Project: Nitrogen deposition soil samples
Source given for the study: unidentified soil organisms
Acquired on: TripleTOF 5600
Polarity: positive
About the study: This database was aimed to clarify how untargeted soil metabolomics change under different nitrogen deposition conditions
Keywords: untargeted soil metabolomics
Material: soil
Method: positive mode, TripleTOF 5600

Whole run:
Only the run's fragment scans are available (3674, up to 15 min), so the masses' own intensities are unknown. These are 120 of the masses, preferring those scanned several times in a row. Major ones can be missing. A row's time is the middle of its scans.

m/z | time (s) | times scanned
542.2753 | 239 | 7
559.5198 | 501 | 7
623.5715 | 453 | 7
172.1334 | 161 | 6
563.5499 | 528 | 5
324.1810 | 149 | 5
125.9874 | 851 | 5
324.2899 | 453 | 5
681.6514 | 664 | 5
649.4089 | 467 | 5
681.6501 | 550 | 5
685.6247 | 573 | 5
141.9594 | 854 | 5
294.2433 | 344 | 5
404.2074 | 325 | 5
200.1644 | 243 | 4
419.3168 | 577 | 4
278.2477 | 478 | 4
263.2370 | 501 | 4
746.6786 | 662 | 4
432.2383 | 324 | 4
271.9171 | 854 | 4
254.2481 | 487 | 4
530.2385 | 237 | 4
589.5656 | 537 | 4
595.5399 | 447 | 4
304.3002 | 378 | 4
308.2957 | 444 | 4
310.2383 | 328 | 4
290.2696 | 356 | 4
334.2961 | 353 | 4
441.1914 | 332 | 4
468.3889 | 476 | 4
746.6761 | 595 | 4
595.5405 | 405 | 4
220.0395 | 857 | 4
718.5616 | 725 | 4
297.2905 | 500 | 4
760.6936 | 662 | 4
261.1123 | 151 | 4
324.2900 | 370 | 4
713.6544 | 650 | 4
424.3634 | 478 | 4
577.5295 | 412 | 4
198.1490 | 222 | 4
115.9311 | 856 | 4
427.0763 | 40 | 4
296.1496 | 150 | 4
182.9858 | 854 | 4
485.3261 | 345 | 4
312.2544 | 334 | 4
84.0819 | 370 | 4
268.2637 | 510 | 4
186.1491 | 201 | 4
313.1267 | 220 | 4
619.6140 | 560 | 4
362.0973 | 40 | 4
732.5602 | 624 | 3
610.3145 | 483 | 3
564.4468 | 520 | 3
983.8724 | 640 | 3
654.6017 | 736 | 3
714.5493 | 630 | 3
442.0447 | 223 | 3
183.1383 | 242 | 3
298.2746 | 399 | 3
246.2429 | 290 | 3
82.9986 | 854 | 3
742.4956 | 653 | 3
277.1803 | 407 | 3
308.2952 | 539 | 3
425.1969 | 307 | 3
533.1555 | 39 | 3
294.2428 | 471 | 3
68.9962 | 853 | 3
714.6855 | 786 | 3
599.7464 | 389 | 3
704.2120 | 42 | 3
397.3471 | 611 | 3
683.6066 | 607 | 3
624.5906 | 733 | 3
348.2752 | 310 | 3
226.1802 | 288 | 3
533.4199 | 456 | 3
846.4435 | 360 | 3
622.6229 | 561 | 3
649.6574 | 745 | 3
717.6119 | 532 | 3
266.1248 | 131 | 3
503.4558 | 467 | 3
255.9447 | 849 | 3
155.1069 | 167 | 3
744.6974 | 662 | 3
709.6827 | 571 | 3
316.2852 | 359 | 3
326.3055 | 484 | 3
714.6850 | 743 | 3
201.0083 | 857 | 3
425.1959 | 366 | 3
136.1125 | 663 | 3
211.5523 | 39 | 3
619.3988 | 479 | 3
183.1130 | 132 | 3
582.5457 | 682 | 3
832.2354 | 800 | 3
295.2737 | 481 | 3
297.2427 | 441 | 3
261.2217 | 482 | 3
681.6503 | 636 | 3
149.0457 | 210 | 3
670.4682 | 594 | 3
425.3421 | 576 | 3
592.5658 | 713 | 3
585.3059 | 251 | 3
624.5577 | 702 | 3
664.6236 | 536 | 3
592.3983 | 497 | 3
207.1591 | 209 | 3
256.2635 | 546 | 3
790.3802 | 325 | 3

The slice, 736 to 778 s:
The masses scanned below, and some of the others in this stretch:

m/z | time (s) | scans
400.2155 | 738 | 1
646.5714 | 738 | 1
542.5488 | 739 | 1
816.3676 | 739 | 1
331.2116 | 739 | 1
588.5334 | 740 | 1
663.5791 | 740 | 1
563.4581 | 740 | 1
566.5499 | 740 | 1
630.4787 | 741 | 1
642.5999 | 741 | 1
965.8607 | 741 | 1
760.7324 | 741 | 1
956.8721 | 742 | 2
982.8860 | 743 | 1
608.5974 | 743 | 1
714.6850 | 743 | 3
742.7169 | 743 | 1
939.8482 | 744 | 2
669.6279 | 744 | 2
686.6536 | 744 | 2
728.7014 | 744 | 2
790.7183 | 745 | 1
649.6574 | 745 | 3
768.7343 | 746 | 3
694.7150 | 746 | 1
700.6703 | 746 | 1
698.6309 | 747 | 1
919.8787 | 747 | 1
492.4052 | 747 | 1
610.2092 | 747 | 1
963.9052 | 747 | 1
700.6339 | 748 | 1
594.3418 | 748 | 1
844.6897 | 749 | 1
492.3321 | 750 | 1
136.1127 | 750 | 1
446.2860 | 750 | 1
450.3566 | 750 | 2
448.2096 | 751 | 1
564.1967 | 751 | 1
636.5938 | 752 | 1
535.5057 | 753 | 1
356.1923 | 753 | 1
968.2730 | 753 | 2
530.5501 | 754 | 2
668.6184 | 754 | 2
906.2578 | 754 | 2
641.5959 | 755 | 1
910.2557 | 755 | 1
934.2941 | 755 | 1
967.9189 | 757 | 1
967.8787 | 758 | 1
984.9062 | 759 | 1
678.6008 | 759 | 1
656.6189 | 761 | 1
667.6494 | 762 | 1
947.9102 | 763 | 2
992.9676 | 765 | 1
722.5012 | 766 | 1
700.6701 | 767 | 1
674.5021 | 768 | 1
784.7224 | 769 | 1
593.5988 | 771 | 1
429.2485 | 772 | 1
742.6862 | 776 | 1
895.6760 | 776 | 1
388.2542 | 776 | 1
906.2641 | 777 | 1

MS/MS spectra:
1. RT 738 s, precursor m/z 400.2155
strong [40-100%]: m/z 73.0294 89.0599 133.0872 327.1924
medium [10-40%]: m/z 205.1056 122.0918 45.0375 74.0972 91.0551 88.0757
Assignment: Ion formula probably C16H34NO10+. Confidence 0.75.
Peak assignments: 205.1056: C9H17O5+ loss of C7H17NO5; 133.0872: C6H13O3+; 91.0551: C7H7+; 89.0599: C4H9O2+; 73.0294: C3H5O2+

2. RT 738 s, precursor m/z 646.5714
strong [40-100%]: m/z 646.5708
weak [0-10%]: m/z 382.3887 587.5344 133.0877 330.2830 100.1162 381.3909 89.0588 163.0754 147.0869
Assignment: Composition C39H77NNaO4+; not identified further. Another ion of the same compound would help confirm this. Confidence 0.95.
Peak assignments: 646.5708: C39H77NNaO4+ (precursor); 587.5344: C37H72NaO3+ loss of C2H5NO; 330.2830: C22H36NO+; 163.0754: C10H11O2+

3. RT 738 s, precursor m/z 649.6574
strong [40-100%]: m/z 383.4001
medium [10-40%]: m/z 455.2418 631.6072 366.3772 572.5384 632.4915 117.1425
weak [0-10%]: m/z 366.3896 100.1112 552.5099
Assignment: Small ions: 100.1112 C6H14N+. Tentative formulas, best first: C42H85N2O2+ 0.10. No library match.

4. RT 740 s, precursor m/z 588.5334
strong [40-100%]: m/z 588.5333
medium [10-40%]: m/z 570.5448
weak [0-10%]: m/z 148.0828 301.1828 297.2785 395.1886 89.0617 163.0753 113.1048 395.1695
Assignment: Composition C36H71NNaO3+; not identified further. Another ion of the same compound would help confirm this.

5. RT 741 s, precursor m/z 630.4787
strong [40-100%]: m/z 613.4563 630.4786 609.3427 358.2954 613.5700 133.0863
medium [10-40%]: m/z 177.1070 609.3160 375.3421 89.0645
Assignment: Mass differences fit NH3 to 613.4563. No confident formula. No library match.

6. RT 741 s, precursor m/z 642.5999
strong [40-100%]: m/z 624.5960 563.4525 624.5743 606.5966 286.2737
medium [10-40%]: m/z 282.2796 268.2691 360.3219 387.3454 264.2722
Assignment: Probably Cer 39:0;O4, C39H79NO5, as [M+H]+. A better scan would help confirm this. Confidence 0.73.
Peak assignments: 624.5960: C39H78NO4+ loss of H2O; 387.3454: C23H47O4+; 286.2737: C17H36NO2+; 282.2796: C18H36NO+

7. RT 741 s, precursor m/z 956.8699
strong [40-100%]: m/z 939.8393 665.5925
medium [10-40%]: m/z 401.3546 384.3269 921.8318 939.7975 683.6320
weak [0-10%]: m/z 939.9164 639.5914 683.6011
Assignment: Mass differences fit NH3 to 939.8393, H2O + NH3 to 921.8318. No confident formula. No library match.

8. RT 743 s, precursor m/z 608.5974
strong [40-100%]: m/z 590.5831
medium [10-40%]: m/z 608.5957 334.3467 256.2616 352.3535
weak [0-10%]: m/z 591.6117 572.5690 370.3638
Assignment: Likely formula C39H77NO3 ([M+H]+, ion C39H78NO3+). Confidence 0.87. Class: Sphingolipids. A better scan would help confirm this.
Peak assignments: 608.5957: C39H78NO3+ (precursor); 590.5831: C39H76NO2+ loss of H2O; 334.3467: C23H44N+

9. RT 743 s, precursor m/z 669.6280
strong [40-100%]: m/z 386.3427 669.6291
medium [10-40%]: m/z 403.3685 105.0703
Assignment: [M+H]+ of C44H80N2O2; a weak lead is CCCCCCCCCCCCCCCCCC(=O)NCc1cccc(CNC(=O)CCCCCCCCCCCCCCCCC)c1 or something close to it. Confidence 0.60.
Peak assignments: 669.6291: C44H81N2O2+ (precursor); 403.3685: C26H47N2O+; 386.3427: C26H44NO+; 105.0703: C8H9+

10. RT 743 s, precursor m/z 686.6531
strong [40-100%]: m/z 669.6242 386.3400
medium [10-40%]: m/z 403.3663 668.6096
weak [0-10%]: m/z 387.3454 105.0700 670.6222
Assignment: Elutes with scan 9, and together they fit one molecule, C44H80N2O2, as [M+H]+ there and [M+NH4]+ here. That would make the ion C44H84N3O2+.
Peak assignments: 670.6222: C43H80N3O2+ loss of CH4; 403.3663: C26H47N2O+; 386.3400: C26H44NO+; 105.0700: C8H9+
Possible structures for C44H80N2O2 [M+NH4]+ (probability): CCCCCCCCCCCCCCCCCC(=O)NCc1cccc(CNC(=O)CCCCCCCCCCCCCCCCC)c1 (0.48); CCCCCCCCCCCCCCCCCC(=O)NCc1ccc(CNC(=O)CCCCCCCCCCCCCCCCC)cc1 (0.03); other (0.49)

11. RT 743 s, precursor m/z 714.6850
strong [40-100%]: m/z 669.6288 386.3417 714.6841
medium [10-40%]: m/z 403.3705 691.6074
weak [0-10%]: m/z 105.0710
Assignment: Mass differences fit C2H7N to 669.6288. Small ions: 105.0710 C8H9+. No confident formula. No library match.

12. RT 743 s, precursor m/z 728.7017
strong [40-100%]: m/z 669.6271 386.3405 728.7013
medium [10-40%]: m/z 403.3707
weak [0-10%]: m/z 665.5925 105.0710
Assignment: Mass differences fit C3H9N to 669.6271. Small ions: 105.0710 C8H9+. No confident formula. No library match.

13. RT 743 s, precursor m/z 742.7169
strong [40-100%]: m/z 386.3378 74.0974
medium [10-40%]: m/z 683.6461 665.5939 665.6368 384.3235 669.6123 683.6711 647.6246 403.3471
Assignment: Mass differences fit C3H9N to 683.6461. Small ions: 74.0974 C4H12N+. No confident formula. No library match.

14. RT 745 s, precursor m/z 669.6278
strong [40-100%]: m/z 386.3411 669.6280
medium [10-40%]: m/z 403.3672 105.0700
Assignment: [M+H]+ of C44H80N2O2; a weak lead is CCCCCCCCCCCCCCCCCC(=O)NCc1cccc(CNC(=O)CCCCCCCCCCCCCCCCC)c1 or something close to it. Confidence 0.60.
Peak assignments: 669.6280: C44H81N2O2+ (precursor); 403.3672: C26H47N2O+; 386.3411: C26H44NO+; 105.0700: C8H9+

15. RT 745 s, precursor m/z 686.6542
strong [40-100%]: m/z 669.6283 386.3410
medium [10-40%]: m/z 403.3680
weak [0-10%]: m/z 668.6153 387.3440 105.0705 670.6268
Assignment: Appears at about the same time as scan 9, and together they fit one molecule, C44H80N2O2, as [M+H]+ there and [M+NH4]+ here. That would make the ion C44H84N3O2+.
Peak assignments: 670.6268: C43H80N3O2+ loss of CH4; 669.6283: C44H81N2O2+ loss of NH3; 403.3680: C26H47N2O+; 386.3410: C26H44NO+; 105.0705: C8H9+
Possible structures for C44H80N2O2 [M+NH4]+ (probability): CCCCCCCCCCCCCCCCCC(=O)NCc1cccc(CNC(=O)CCCCCCCCCCCCCCCCC)c1 (0.48); CCCCCCCCCCCCCCCCCC(=O)NCc1ccc(CNC(=O)CCCCCCCCCCCCCCCCC)cc1 (0.03); other (0.49)

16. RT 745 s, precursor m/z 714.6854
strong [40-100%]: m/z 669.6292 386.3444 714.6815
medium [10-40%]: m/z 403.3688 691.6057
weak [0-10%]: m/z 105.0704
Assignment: Mass differences fit C2H7N to 669.6292. Small ions: 105.0704 C8H9+. Tentative formulas, best first: C46H88N3O2+ 0.28. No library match.

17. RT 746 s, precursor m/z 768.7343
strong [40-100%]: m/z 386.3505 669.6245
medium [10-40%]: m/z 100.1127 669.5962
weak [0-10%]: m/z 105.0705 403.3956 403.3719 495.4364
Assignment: Small ions: 105.0705 C8H9+, 100.1127 C6H14N+. No confident formula. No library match.

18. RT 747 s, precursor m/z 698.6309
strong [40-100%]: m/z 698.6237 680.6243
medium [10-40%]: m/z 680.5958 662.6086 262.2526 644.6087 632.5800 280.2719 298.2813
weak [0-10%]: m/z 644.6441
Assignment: Ion formula probably C42H84NO6+. Confidence 0.88.
Peak assignments: 698.6237: C42H84NO6+ (precursor); 680.6243: C42H82NO5+ loss of H2O; 662.6086: C42H80NO4+ loss of 2 H2O; 632.5800: C37H78NO6+ loss of C5H6; 262.2526: C18H32N+

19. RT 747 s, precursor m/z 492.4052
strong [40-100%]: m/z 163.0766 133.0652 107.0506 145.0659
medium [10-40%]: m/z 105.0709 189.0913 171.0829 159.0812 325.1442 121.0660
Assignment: Tentative formulas, best first: C30H54NO4+ 0.68. The first would be C30H53NO4 as [M+H]+. Assuming C30H54NO4+: assigned ions: 189.0913 C12H13O2+, 163.0766 C10H11O2+, 159.0812 C11H11O+, 145.0659 C10H9O+, 133.0652 C9H9O+, 121.0660 C8H9O+, 107.0506 C7H7O+, 105.0709 C8H9+. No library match.

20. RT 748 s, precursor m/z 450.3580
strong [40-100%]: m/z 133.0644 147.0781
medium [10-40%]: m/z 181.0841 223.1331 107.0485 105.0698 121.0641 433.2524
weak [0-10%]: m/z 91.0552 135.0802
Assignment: Ion formula probably C27H48NO4+. Confidence 0.53.
Peak assignments: 223.1331: C13H19O3+; 135.0802: C9H11O+; 133.0644: C9H9O+; 121.0641: C8H9O+; 107.0485: C7H7O+; 105.0698: C8H9+; 91.0552: C7H7+

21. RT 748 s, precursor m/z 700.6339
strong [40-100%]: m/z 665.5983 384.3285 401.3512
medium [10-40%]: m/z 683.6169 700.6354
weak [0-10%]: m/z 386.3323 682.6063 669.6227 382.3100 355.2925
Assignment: Ion formula probably C44H82N3O3+. Confidence 0.54.
Peak assignments: 700.6354: C44H82N3O3+ (precursor); 683.6169: C44H79N2O3+ loss of NH3; 665.5983: C44H77N2O2+ loss of H2O + NH3; 401.3512: C26H45N2O+; 384.3285: C26H42NO+

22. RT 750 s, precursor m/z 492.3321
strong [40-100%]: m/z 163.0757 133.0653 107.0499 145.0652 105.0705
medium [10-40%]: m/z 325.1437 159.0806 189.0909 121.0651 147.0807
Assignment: Small ions: 105.0705 C8H9+. Tentative formulas, best first: C28H46NO6+ 0.43. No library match.

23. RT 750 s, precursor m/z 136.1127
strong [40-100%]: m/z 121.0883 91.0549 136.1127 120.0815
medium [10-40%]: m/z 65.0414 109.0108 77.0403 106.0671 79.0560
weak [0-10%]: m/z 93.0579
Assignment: Composition C9H14N+; not identified further. Confidence 1.00.
Peak assignments: 136.1127: C9H14N+ (precursor); 120.0815: C8H10N+ loss of CH4; 91.0549: C7H7+ loss of C2H7N; 79.0560: C6H7+ loss of C3H7N; 77.0403: C6H5+ loss of C3H9N

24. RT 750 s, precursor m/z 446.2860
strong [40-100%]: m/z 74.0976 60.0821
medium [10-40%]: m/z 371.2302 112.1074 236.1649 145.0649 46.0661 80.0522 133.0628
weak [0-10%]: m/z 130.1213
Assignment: Small ions: 74.0976 C4H12N+, 60.0821 C3H10N+, 46.0661 C2H8N+. No confident formula. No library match.

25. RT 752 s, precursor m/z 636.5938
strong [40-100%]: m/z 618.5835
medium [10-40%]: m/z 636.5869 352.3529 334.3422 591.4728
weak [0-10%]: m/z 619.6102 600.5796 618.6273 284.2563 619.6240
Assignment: Ion formula probably C40H78NO4+. Confidence 0.72.
Peak assignments: 636.5869: C40H78NO4+ (precursor); 618.5835: C40H76NO3+ loss of H2O

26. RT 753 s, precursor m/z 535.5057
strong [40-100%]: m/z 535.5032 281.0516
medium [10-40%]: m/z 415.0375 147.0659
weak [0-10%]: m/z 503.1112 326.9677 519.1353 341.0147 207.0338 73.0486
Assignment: Reads as siloxane background ion. Confidence 0.95.

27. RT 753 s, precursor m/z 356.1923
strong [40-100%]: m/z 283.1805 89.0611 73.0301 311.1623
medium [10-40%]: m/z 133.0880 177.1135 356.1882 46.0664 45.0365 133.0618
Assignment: Ion formula probably C14H30NO9+. Confidence 0.51.
Peak assignments: 177.1135: C8H17O4+ loss of C6H13NO5; 89.0611: C4H9O2+; 73.0301: C3H5O2+

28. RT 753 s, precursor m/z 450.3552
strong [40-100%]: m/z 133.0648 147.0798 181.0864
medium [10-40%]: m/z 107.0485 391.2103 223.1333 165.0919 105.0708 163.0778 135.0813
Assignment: Ion formula probably C27H48NO4+. Confidence 0.53.
Peak assignments: 223.1333: C13H19O3+; 181.0864: C10H13O3+; 165.0919: C10H13O2+; 147.0798: C10H11O+; 135.0813: C9H11O+; 133.0648: C9H9O+; 107.0485: C7H7O+; 105.0708: C8H9+

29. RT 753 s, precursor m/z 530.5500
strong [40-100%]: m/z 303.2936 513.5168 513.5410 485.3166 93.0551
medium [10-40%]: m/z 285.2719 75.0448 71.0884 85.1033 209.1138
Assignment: Composition C33H72NO3+; not identified further. A better scan would help confirm this. Much of the strong signal is not assigned to this ion.

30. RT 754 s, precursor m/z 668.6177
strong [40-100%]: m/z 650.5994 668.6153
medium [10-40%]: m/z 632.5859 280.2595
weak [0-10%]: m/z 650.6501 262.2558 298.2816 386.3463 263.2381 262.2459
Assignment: Composition C41H82NO5+; not identified further. A better scan would help confirm this.

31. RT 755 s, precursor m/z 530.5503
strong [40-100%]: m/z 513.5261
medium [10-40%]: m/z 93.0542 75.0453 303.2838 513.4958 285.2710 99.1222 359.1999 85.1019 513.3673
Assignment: Ion formula probably C33H72NO3+. Confidence 0.51.
Peak assignments: 513.5261: C33H69O3+ loss of NH3; 93.0542: C3H9O3+; 85.1019: C6H13+; 75.0453: C3H7O2+

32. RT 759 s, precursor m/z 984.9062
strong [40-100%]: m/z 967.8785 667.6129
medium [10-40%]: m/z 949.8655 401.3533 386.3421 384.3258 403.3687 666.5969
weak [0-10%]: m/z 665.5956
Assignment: Mass differences fit NH3 to 967.8785, H2O + NH3 to 949.8655. No confident formula. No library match.

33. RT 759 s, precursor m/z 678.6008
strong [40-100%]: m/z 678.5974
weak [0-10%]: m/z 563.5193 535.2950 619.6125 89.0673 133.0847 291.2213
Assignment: Composition C40H81NNaO5+; not identified further. Another ion of the same compound would help confirm this.

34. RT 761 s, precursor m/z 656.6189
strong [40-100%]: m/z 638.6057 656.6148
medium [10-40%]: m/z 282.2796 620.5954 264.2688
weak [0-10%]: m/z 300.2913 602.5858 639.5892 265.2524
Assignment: A weak lead: Cer 40:0;O4, C40H81NO5, [M+H]+. Confidence 0.54.
Peak assignments: 656.6148: C40H82NO5+ (precursor); 639.5892: C40H79O5+ loss of NH3; 638.6057: C40H80NO4+ loss of H2O; 620.5954: C40H78NO3+ loss of 2 H2O; 602.5858: C40H76NO2+ loss of 3 H2O; 300.2913: C18H38NO2+; 282.2796: C18H36NO+; 265.2524: C18H33O+; 264.2688: C18H34N+

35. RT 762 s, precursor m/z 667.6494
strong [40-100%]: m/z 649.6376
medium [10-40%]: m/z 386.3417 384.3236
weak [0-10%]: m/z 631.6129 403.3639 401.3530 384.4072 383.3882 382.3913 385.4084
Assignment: Mass differences fit H2O to 649.6376. Tentative formulas, best first: C45H83N2O+ 0.68. The first would be C45H82N2O as [M+H]+. Assuming C45H83N2O+: fragments: 649.6376 C45H81N2+, 401.3530 C26H45N2O+, 386.3417 C26H44NO+, 384.3236 C26H42NO+. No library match.

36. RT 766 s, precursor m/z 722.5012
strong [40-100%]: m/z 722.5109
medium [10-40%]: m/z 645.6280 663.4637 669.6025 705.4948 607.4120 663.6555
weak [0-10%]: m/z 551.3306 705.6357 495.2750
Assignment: No confident formula. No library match.

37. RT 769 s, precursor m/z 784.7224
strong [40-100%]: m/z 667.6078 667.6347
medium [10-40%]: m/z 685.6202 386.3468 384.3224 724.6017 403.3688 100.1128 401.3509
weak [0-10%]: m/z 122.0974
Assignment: Small ions: 122.0974 C8H12N+, 100.1128 C6H14N+. No confident formula. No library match.

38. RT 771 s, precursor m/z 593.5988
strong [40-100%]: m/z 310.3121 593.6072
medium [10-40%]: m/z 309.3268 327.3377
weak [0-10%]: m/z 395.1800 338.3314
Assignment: Tentative formulas, best first: C38H77N2O2+ 0.81. The first would be C38H76N2O2 as [M+H]+. Assuming C38H77N2O2+: fragments: 327.3377 C20H43N2O+, 310.3121 C20H40NO+, 309.3268 C20H41N2+. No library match.

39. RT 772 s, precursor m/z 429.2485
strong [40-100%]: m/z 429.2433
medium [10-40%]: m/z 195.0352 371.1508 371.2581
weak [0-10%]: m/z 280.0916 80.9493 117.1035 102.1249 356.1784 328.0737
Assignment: Small ions: 117.1035 C5H13N2O+. No confident formula. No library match.

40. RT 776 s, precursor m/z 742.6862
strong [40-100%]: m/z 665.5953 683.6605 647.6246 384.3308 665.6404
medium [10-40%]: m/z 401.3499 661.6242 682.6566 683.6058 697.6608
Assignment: Mass differences fit CH3NO to 697.6608. No confident formula. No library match.

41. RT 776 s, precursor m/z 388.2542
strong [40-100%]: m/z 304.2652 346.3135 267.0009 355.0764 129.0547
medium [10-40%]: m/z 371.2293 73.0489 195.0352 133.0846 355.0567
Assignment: Mass differences fit NH3 to 371.2293. No confident formula. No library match.

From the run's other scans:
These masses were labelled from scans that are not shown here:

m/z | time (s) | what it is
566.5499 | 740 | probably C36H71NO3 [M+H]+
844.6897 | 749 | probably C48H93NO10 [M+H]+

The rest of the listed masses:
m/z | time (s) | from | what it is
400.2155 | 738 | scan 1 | tentatively C16H34NO10+
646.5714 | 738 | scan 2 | probably C39H77NNaO4+
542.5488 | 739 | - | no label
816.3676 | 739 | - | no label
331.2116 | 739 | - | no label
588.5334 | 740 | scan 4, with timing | probably [M+Na]+ of the molecule that gives 566.5499 (C36H71NO3)
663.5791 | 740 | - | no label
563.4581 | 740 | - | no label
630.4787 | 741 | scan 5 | no label
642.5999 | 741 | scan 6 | likely Cer 39:0;O4, C39H79NO5 [M+H]+
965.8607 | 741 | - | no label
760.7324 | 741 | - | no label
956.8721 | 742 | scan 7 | no label
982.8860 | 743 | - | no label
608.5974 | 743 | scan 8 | probably C39H77NO3 [M+H]+
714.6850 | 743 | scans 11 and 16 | no label
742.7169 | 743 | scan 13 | no label
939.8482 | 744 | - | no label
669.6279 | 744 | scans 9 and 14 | tentatively CCCCCCCCCCCCCCCCCC(=O)NCc1cccc(CNC(=O)CCCCCCCCCCCCCCCCC)c1 or an isomer, C44H80N2O2 [M+H]+, usually a lab contaminant
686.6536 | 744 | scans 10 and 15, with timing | probably [M+NH4]+ of the molecule that gives 669.6279 (C44H80N2O2), usually a lab contaminant
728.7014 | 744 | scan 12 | no label
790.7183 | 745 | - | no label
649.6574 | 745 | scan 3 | no label
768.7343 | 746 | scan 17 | no label
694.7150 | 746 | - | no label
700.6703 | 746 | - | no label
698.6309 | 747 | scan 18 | tentatively C42H84NO6+
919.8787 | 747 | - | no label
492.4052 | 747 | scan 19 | no label
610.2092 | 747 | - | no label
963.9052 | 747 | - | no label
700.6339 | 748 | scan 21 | tentatively C44H82N3O3+
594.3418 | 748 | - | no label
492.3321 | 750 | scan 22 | no label
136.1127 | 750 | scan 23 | C9H14N+
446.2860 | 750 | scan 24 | no label
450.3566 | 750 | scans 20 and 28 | tentatively C27H48NO4+
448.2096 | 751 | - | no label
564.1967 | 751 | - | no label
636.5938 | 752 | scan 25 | tentatively C40H78NO4+
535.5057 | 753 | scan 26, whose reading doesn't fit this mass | no label
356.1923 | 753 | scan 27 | tentatively C14H30NO9+
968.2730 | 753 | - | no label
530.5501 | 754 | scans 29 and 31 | probably C33H72NO3+ (the spectrum may be mixed)
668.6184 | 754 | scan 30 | probably C41H82NO5+
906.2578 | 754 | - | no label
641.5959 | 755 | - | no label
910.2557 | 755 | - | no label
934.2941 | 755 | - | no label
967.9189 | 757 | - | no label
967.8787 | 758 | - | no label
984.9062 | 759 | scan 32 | no label
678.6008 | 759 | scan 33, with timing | probably [M+Na]+ of the molecule that gives 656.6189 (tentatively Cer 40:0;O4)
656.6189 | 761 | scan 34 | tentatively Cer 40:0;O4, C40H81NO5 [M+H]+
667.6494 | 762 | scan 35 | no label
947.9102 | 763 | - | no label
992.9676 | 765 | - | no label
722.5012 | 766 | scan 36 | no label
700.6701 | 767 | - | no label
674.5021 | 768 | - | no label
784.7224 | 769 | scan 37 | no label
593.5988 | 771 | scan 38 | no label
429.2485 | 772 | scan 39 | no label
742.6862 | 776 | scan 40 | no label
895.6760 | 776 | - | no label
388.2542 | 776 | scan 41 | no label
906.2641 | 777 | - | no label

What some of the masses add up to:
- At 740 s, 2 masses probably come from one molecule, C36H71NO3: 566.5499 [M+H]+ and 588.5334 [M+Na]+.
- At 744 s, 2 masses probably come from one molecule, tentatively CCCCCCCCCCCCCCCCCC(=O)NCc1cccc(CNC(=O)CCCCCCCCCCCCCCCCC)c1 or an isomer (C44H80N2O2), usually a lab contaminant: 669.6279 [M+H]+ and 686.6536 [M+NH4]+.
- At 761 s, 2 masses probably come from one molecule, tentatively Cer 40:0;O4 (C40H81NO5): 656.6189 [M+H]+ and 678.6008 [M+Na]+.